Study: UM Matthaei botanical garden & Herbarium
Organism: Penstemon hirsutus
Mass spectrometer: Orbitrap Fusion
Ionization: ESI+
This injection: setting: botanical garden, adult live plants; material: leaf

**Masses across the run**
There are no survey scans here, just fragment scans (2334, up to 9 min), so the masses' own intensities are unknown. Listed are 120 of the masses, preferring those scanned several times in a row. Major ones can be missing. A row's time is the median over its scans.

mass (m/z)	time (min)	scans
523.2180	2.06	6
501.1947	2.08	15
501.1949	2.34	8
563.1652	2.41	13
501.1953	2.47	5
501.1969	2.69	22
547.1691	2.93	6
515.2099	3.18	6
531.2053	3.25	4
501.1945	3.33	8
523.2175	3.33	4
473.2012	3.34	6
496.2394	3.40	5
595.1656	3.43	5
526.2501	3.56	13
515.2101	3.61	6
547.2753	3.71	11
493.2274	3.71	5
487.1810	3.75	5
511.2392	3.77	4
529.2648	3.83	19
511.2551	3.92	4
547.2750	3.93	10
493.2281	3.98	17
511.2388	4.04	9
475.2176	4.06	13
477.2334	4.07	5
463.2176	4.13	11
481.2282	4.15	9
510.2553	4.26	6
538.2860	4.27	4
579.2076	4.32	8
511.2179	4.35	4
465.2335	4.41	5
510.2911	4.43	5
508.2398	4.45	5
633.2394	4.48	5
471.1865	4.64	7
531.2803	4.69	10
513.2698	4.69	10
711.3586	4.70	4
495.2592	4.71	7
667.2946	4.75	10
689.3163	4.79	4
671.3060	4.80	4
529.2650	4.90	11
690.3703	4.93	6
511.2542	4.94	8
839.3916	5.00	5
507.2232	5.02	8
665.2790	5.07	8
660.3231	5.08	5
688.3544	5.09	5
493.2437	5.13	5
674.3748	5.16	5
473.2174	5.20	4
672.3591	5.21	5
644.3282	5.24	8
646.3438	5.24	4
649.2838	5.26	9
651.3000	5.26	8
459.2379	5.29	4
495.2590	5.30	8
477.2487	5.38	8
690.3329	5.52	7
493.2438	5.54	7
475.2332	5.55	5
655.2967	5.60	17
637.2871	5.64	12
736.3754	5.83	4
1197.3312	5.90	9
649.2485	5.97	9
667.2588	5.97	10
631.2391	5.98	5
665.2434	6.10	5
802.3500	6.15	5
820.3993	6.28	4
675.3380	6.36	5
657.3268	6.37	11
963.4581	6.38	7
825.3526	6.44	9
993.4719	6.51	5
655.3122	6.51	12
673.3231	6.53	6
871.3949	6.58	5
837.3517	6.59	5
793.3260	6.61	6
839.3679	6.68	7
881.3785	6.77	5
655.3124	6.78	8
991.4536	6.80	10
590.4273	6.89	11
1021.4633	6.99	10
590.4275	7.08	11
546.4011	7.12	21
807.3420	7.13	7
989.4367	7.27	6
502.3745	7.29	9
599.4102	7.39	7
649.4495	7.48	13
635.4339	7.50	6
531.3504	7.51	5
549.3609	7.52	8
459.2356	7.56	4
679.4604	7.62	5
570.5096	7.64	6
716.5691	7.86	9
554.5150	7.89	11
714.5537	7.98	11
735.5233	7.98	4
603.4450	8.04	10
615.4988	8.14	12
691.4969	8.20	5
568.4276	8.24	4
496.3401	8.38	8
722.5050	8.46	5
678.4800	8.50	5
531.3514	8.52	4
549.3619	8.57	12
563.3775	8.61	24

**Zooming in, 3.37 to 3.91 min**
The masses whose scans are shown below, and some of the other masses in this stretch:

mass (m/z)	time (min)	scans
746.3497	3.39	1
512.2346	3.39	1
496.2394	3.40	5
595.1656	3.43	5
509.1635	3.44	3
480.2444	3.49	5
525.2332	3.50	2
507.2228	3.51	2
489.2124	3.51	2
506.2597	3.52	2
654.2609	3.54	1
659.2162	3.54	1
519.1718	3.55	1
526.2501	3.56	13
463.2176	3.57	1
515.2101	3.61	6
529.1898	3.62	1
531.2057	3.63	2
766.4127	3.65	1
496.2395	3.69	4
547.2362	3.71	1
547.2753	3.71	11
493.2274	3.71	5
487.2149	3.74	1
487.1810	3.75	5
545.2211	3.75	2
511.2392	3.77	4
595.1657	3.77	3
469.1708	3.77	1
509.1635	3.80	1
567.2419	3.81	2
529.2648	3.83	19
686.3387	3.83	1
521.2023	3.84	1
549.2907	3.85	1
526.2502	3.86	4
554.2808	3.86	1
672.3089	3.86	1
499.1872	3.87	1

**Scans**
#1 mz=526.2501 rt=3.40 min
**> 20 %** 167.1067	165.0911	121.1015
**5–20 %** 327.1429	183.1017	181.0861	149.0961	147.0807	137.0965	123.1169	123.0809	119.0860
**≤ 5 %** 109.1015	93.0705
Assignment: Ion C22H40NO13+, likely [M+NH4]+ of C22H36O13; structure open.
Peak assignments:
- 93.0705 C7H9+
- 109.1015 C8H13+
- 119.0860 C9H11+
- 123.0809 C8H11O+
- 123.1169 C9H15+
- 137.0965 C9H13O+
- 181.0861 C10H13O3+
- 183.1017 C10H15O3+

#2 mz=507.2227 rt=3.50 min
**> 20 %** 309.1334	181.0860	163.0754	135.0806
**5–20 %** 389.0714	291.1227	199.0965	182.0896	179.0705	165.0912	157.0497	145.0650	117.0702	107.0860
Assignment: The ion is C26H35O10+.
Peak assignments:
- 107.0860 C8H11+
- 117.0702 C9H9+
- 145.0650 C10H9O+
- 157.0497 C7H9O4+
- 179.0705 C10H11O3+
- 181.0860 C10H13O3+
- 199.0965 C10H15O4+
- 291.1227 C16H19O5+
- 309.1334 C16H21O6+

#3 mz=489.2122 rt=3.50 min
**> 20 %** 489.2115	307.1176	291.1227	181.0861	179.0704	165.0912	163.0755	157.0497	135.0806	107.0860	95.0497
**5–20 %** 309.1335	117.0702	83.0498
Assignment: The ion is C26H33O9+. Another ion of the same compound would help confirm this.
Peak assignments:
- 83.0498 C5H7O+
- 95.0497 C6H7O+
- 107.0860 C8H11+
- 117.0702 C9H9+
- 157.0497 C7H9O4+
- 179.0704 C10H11O3+
- 181.0861 C10H13O3+
- 291.1227 C16H19O5+
- 307.1176 C16H19O6+
- 309.1335 C16H21O6+
- 489.2115 C26H33O9+ (precursor)

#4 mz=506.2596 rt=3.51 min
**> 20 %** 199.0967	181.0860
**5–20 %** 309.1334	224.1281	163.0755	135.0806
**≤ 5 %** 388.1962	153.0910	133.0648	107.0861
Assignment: The ion is C23H40NO11+.
Peak assignments:
- 181.0860 C10H13O3+
- 199.0967 C10H15O4+
- 224.1281 C12H18NO3+

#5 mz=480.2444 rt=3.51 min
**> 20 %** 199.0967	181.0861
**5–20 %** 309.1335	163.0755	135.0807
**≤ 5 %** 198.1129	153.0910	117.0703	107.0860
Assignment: [M+NH4]+ of C21H34O11; a weak lead is Patrinoside, CC(C)CC(=O)OC1OC=C(COC2OC(CO)C(O)C(O)C2O)C2CC(O)C(CO)C12 or something close to it. Likely class: Prenol lipids.
Peak assignments:
- 181.0861 C10H13O3+
- 199.0967 C10H15O4+
Candidates for C21H34O11 [M+NH4]+, with the chance of each:
- 29% Patrinoside, CC(C)CC(=O)OC1OC=C(COC2OC(CO)C(O)C(O)C2O)C2CC(O)C(CO)C12
- 9% Valerosidate, CC(C)CC(=O)OC1OC=C(COC2OC(CO)C(O)C(O)C2O)C2CC(O)C(C)(O)C12
- 62% none of these

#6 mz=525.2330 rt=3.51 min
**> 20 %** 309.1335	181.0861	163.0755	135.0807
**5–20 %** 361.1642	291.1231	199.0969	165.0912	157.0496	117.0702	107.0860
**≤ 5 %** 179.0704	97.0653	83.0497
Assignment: The ion is C26H37O11+.
Peak assignments:
- 83.0497 C5H7O+
- 97.0653 C6H9O+
- 107.0860 C8H11+
- 117.0702 C9H9+
- 157.0496 C7H9O4+
- 179.0704 C10H11O3+
- 181.0861 C10H13O3+
- 199.0969 C10H15O4+
- 291.1231 C16H19O5+
- 309.1335 C16H21O6+
- 361.1642 C20H25O6+

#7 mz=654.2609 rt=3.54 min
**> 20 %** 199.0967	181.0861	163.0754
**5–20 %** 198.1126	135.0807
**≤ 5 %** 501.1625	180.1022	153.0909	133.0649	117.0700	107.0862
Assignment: Ion C27H44NO17+, likely [M+NH4]+ of C27H40O17; structure open.
Peak assignments:
- 181.0861 C10H13O3+
- 198.1126 C10H16NO3+
- 199.0967 C10H15O4+

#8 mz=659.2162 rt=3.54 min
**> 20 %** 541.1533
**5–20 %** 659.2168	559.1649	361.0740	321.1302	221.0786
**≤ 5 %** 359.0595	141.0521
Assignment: Comes out with scan 7, and together they fit one molecule, C27H40O17, as [M+NH4]+ there and [M+Na]+ here. The ion is then C27H40NaO17+.
Peak assignments:
- 221.0786 C10H14NaO4+
- 321.1302 C15H22NaO6+
- 361.0740 C12H18NaO11+
- 659.2168 C27H40NaO17+ (precursor)

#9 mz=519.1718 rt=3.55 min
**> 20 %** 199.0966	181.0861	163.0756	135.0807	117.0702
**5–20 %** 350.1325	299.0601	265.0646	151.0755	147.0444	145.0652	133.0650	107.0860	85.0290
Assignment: Tentative composition C22H31O14+.
Peak assignments:
- 85.0290 C4H5O2+
- 107.0860 C8H11+
- 117.0702 C9H9+
- 133.0650 C9H9O+
- 145.0652 C10H9O+
- 147.0444 C9H7O2+
- 151.0755 C9H11O2+
- 181.0861 C10H13O3+
- 199.0966 C10H15O4+
- 299.0601 C9H15O11+

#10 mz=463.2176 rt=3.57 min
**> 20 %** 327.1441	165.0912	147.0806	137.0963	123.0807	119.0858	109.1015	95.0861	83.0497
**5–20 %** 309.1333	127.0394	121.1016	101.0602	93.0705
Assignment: Ion C21H35O11+, likely [M+H]+ of C21H34O11; structure open.
Peak assignments:
- 83.0497 C5H7O+
- 93.0705 C7H9+
- 95.0861 C7H11+
- 101.0602 C5H9O2+
- 109.1015 C8H13+
- 119.0858 C9H11+
- 123.0807 C8H11O+
- 127.0394 C6H7O3+
- 137.0963 C9H13O+
- 327.1441 C16H23O7+

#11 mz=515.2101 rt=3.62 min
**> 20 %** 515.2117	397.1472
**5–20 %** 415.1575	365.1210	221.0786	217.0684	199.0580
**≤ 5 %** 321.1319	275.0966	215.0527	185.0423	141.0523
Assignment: Ion C22H36NaO12+, likely [M+Na]+ of C22H36O12; structure open. Likely class: Prenol lipids.
Peak assignments:
- 199.0580 C7H12NaO5+
- 215.0527 C7H12NaO6+
- 217.0684 C7H14NaO6+
- 221.0786 C10H14NaO4+
- 365.1210 C16H22NaO8+
- 397.1472 C17H26NaO9+
- 415.1575 C17H28NaO10+
- 515.2117 C22H36NaO12+ (precursor)

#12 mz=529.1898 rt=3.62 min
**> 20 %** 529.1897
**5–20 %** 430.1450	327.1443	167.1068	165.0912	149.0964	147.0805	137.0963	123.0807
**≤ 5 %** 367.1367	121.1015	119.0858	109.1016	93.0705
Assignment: Tentative composition C22H34NaO13+. A better scan would help confirm this.
Peak assignments:
- 93.0705 C7H9+
- 109.1016 C8H13+
- 119.0858 C9H11+
- 123.0807 C8H11O+
- 137.0963 C9H13O+
- 327.1443 C16H23O7+
- 367.1367 C16H24NaO8+
- 430.1450 C17H27NaO11+•
- 529.1897 C22H34NaO13+ (precursor)

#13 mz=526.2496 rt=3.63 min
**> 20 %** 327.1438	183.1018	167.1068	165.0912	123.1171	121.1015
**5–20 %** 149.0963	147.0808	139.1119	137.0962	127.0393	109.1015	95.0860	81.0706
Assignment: Ion C22H40NO13+, likely [M+NH4]+ of C22H36O13; structure open.
Peak assignments:
- 81.0706 C6H9+
- 95.0860 C7H11+
- 109.1015 C8H13+
- 123.1171 C9H15+
- 127.0393 C6H7O3+
- 137.0962 C9H13O+
- 139.1119 C9H15O+
- 183.1018 C10H15O3+

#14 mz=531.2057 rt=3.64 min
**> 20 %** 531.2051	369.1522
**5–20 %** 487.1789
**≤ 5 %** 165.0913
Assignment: This mass peaks at the same time as that of scan 1, and together they fit one molecule, C22H36O13, as [M+NH4]+ there and [M+Na]+ here. So this ion is probably C22H36NaO13+.
Peak assignments:
- 369.1522 C16H26NaO8+
- 487.1789 C20H32NaO12+
- 531.2051 C22H36NaO13+ (precursor)

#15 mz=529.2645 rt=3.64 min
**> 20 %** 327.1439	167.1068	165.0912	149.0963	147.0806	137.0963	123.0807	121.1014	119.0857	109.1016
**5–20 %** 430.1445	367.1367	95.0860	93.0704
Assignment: The ion is C26H41O11+.
Peak assignments:
- 93.0704 C7H9+
- 95.0860 C7H11+
- 109.1016 C8H13+
- 119.0857 C9H11+
- 123.0807 C8H11O+
- 137.0963 C9H13O+
- 327.1439 C16H23O7+

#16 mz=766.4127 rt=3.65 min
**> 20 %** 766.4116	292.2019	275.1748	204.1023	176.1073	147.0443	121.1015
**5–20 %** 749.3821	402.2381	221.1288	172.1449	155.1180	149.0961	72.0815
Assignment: By mass alone: 155.1180 C8H15N2O+, 72.0815 C4H10N+.

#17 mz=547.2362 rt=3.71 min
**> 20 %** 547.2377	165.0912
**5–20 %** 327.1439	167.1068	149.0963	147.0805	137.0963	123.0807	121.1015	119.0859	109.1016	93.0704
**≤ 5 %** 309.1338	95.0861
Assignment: By mass alone: 137.0963 C9H13O+, 123.0807 C8H11O+, 119.0859 C9H11+, 109.1016 C8H13+, 95.0861 C7H11+, 93.0704 C7H9+. Formula candidates: C25H39O13+ 0.38.

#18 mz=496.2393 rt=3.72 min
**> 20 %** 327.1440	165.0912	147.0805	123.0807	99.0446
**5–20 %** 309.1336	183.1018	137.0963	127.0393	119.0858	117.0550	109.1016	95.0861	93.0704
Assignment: Ion C21H38NO12+, likely [M+NH4]+ of C21H34O12; structure open.
Peak assignments:
- 93.0704 C7H9+
- 95.0861 C7H11+
- 99.0446 C5H7O2+
- 109.1016 C8H13+
- 117.0550 C5H9O3+
- 119.0858 C9H11+
- 123.0807 C8H11O+
- 127.0393 C6H7O3+
- 137.0963 C9H13O+
- 183.1018 C10H15O3+

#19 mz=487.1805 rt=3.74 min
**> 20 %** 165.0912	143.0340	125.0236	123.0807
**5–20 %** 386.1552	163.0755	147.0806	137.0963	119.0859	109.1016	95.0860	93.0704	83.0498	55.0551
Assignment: The ion is C22H31O12+.
Peak assignments:
- 55.0551 C4H7+
- 83.0498 C5H7O+
- 93.0704 C7H9+
- 95.0860 C7H11+
- 109.1016 C8H13+
- 119.0859 C9H11+
- 123.0807 C8H11O+
- 125.0236 C6H5O3+
- 137.0963 C9H13O+
- 143.0340 C6H7O4+

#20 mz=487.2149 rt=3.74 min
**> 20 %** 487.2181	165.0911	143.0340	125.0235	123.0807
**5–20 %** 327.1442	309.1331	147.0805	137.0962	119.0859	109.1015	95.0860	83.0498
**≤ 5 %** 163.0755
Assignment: By mass alone: 137.0962 C9H13O+, 125.0235 C6H5O3+, 123.0807 C8H11O+, 119.0859 C9H11+, 109.1015 C8H13+, 95.0860 C7H11+, 83.0498 C5H7O+. Formula candidates: C27H35O6S+ 0.16; C23H35O11+ 0.11.

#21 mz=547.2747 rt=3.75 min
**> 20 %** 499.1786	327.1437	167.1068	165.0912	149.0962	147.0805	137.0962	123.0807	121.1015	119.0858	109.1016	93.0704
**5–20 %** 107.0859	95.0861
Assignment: Ion C26H43O12+, likely [M+H]+ of C26H42O12; structure open.
Peak assignments:
- 93.0704 C7H9+
- 95.0861 C7H11+
- 107.0859 C8H11+
- 109.1016 C8H13+
- 119.0858 C9H11+
- 123.0807 C8H11O+
- 137.0962 C9H13O+
- 327.1437 C16H23O7+

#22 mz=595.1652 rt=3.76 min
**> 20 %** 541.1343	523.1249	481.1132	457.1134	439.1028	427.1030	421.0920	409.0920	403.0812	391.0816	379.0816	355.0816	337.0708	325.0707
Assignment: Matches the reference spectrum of Vicenin 2. Formula C27H30O15, ion [M+H]+, structure C1(CO)OC(c2c(O)c(C3OC(CO)C(O)C(O)C3O)c(O)c3c(=O)cc(-c4ccc(O)cc4)oc23)C(O)C(O)C1O.
Peak assignments:
- 325.0707 C18H13O6+
- 337.0708 C19H13O6+
- 355.0816 C19H15O7+
- 427.1030 C22H19O9+
- 457.1134 C23H21O10+
- 481.1132 C25H21O10+
- 523.1249 C27H23O11+
- 541.1343 C27H25O12+

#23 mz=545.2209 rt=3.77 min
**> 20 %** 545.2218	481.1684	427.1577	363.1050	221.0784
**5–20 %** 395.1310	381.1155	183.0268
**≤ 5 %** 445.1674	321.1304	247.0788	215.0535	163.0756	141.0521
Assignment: Unassigned.

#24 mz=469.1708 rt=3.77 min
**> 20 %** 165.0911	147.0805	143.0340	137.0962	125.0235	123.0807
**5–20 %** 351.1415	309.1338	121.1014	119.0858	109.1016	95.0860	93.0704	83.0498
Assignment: Ion C22H29O11+, likely [M+H]+ of C22H28O11; structure open.
Peak assignments:
- 83.0498 C5H7O+
- 93.0704 C7H9+
- 95.0860 C7H11+
- 109.1016 C8H13+
- 119.0858 C9H11+
- 123.0807 C8H11O+
- 125.0235 C6H5O3+
- 137.0962 C9H13O+
- 143.0340 C6H7O4+
- 309.1338 C16H21O6+

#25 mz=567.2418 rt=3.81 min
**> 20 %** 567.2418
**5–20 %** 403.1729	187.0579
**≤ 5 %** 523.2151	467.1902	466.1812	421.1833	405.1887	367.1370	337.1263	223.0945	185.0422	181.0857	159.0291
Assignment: Ion C26H40NaO12+, likely [M+Na]+ of C26H40O12; structure open.
Peak assignments:
- 159.0291 C6H7O5+
- 181.0857 C10H13O3+
- 185.0422 C6H10NaO5+
- 187.0579 C6H12NaO5+
- 223.0945 C10H16NaO4+
- 337.1263 C15H22NaO7+
- 367.1370 C16H24NaO8+
- 403.1729 C20H28NaO7+
- 405.1887 C20H30NaO7+
- 421.1833 C20H30NaO8+
- 523.2151 C24H36NaO11+
- 567.2418 C26H40NaO12+ (precursor)

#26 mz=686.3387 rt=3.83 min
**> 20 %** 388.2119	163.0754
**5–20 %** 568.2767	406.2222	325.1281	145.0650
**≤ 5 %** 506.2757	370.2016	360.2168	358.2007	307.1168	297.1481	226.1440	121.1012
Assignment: Formula candidates: C33H52NO14+ 0.67. If right, neutral C33H48O14, [M+NH4]+. Under C33H52NO14+: assigned product ions: 568.2767 C28H42NO11+, 406.2222 C22H32NO6+, 388.2119 C22H30NO5+, 325.1281 C16H21O7+, 226.1440 C12H20NO3+, 145.0650 C10H9O+.

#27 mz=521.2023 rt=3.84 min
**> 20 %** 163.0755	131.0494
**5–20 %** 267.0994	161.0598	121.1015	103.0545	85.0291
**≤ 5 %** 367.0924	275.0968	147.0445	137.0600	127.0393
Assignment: The ion is C26H33O11+.
Peak assignments:
- 85.0291 C4H5O2+
- 103.0545 C8H7+
- 131.0494 C9H7O+
- 161.0598 C10H9O2+

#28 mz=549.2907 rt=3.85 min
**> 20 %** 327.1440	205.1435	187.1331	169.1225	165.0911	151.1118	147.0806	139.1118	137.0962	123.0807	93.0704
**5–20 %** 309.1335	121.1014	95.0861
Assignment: Tentative composition C26H45O12+.
Peak assignments:
- 93.0704 C7H9+
- 95.0861 C7H11+
- 123.0807 C8H11O+
- 137.0962 C9H13O+
- 139.1118 C9H15O+
- 151.1118 C10H15O+
- 169.1225 C10H17O2+
- 187.1331 C10H19O3+
- 205.1435 C10H21O4+
- 327.1440 C16H23O7+

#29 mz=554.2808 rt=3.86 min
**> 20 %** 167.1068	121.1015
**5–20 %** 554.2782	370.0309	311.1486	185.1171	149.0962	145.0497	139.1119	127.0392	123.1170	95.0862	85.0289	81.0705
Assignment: Tentative composition C24H44NO13+. Another ion of the same compound would help confirm this.
Peak assignments:
- 81.0705 C6H9+
- 85.0289 C4H5O2+
- 95.0862 C7H11+
- 123.1170 C9H15+
- 127.0392 C6H7O3+
- 139.1119 C9H15O+
- 145.0497 C6H9O4+
- 185.1171 C10H17O3+
- 554.2782 C24H44NO13+ (precursor)

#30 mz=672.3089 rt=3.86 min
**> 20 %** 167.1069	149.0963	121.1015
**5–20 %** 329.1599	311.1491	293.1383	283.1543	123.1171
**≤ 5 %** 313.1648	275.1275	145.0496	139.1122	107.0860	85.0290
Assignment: By mass alone: 123.1171 C9H15+. Formula candidates: C28H50NO17+ 0.45.

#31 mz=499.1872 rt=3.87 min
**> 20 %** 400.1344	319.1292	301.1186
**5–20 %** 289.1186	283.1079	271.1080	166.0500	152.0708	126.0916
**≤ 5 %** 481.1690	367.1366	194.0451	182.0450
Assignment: By mass alone: 152.0708 C8H10NO2+, 126.0916 C7H12NO+.

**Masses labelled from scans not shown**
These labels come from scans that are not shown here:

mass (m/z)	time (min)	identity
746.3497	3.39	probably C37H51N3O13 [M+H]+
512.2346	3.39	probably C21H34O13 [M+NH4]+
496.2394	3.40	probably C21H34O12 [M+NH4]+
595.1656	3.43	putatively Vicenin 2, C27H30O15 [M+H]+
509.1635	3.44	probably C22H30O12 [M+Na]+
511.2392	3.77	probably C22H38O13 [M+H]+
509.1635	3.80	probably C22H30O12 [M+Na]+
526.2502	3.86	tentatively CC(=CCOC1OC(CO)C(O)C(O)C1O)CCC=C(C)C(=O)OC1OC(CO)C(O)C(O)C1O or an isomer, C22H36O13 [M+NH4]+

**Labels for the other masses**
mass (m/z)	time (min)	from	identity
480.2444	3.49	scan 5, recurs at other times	tentatively Patrinoside or an isomer, C21H34O11 [M+NH4]+ (perhaps background, or a peak's tail)
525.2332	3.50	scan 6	C26H37O11+
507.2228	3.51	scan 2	C26H35O10+
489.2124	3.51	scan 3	probably C26H33O9+
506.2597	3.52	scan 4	C23H40NO11+
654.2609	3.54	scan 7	probably C27H40O17 [M+NH4]+
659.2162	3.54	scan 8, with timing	probably [M+Na]+ of the molecule that gives 654.2609 (C27H40O17)
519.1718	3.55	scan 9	tentatively C22H31O14+
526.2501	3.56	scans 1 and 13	probably C22H36O13 [M+NH4]+
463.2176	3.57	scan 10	probably C21H34O11 [M+H]+
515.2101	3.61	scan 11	probably C22H36O12 [M+Na]+
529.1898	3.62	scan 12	tentatively C22H34NaO13+
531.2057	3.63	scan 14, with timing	probably [M+Na]+ of the molecule that gives 526.2501 (C22H36O13)
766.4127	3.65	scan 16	unassigned
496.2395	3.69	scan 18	probably C21H34O12 [M+NH4]+
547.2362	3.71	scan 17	unassigned
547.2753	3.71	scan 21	probably C26H42O12 [M+H]+
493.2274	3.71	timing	probably [M+H-H2O]+ of the molecule that gives 511.2392 (C22H38O13)
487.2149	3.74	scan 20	unassigned
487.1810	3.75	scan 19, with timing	probably [M+H]+ of the molecule that gives 509.1635 (C22H30O12)
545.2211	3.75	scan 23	unassigned
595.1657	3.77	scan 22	putatively Vicenin 2, C27H30O15 [M+H]+
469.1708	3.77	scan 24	probably C22H28O11 [M+H]+
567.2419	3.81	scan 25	probably C26H40O12 [M+Na]+
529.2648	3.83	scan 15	C26H41O11+
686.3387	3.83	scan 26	unassigned
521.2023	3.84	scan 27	C26H33O11+
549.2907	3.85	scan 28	tentatively C26H45O12+
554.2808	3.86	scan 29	tentatively C24H44NO13+
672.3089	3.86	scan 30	unassigned
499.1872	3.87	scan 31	unassigned

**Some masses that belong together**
- At 3.54 min, 2 masses probably come from one molecule, C27H40O17: 654.2609 [M+NH4]+ and 659.2162 [M+Na]+.
- At 3.56 min, 2 masses probably come from one molecule, C22H36O13: 526.2501 [M+NH4]+ and 531.2057 [M+Na]+.
- At 3.77 min, 2 masses probably come from one molecule, C22H38O13: 511.2392 [M+H]+ and 493.2274 [M+H-H2O]+.
- At 3.80 min, 2 masses probably come from one molecule, C22H30O12: 509.1635 [M+Na]+ and 487.1810 [M+H]+.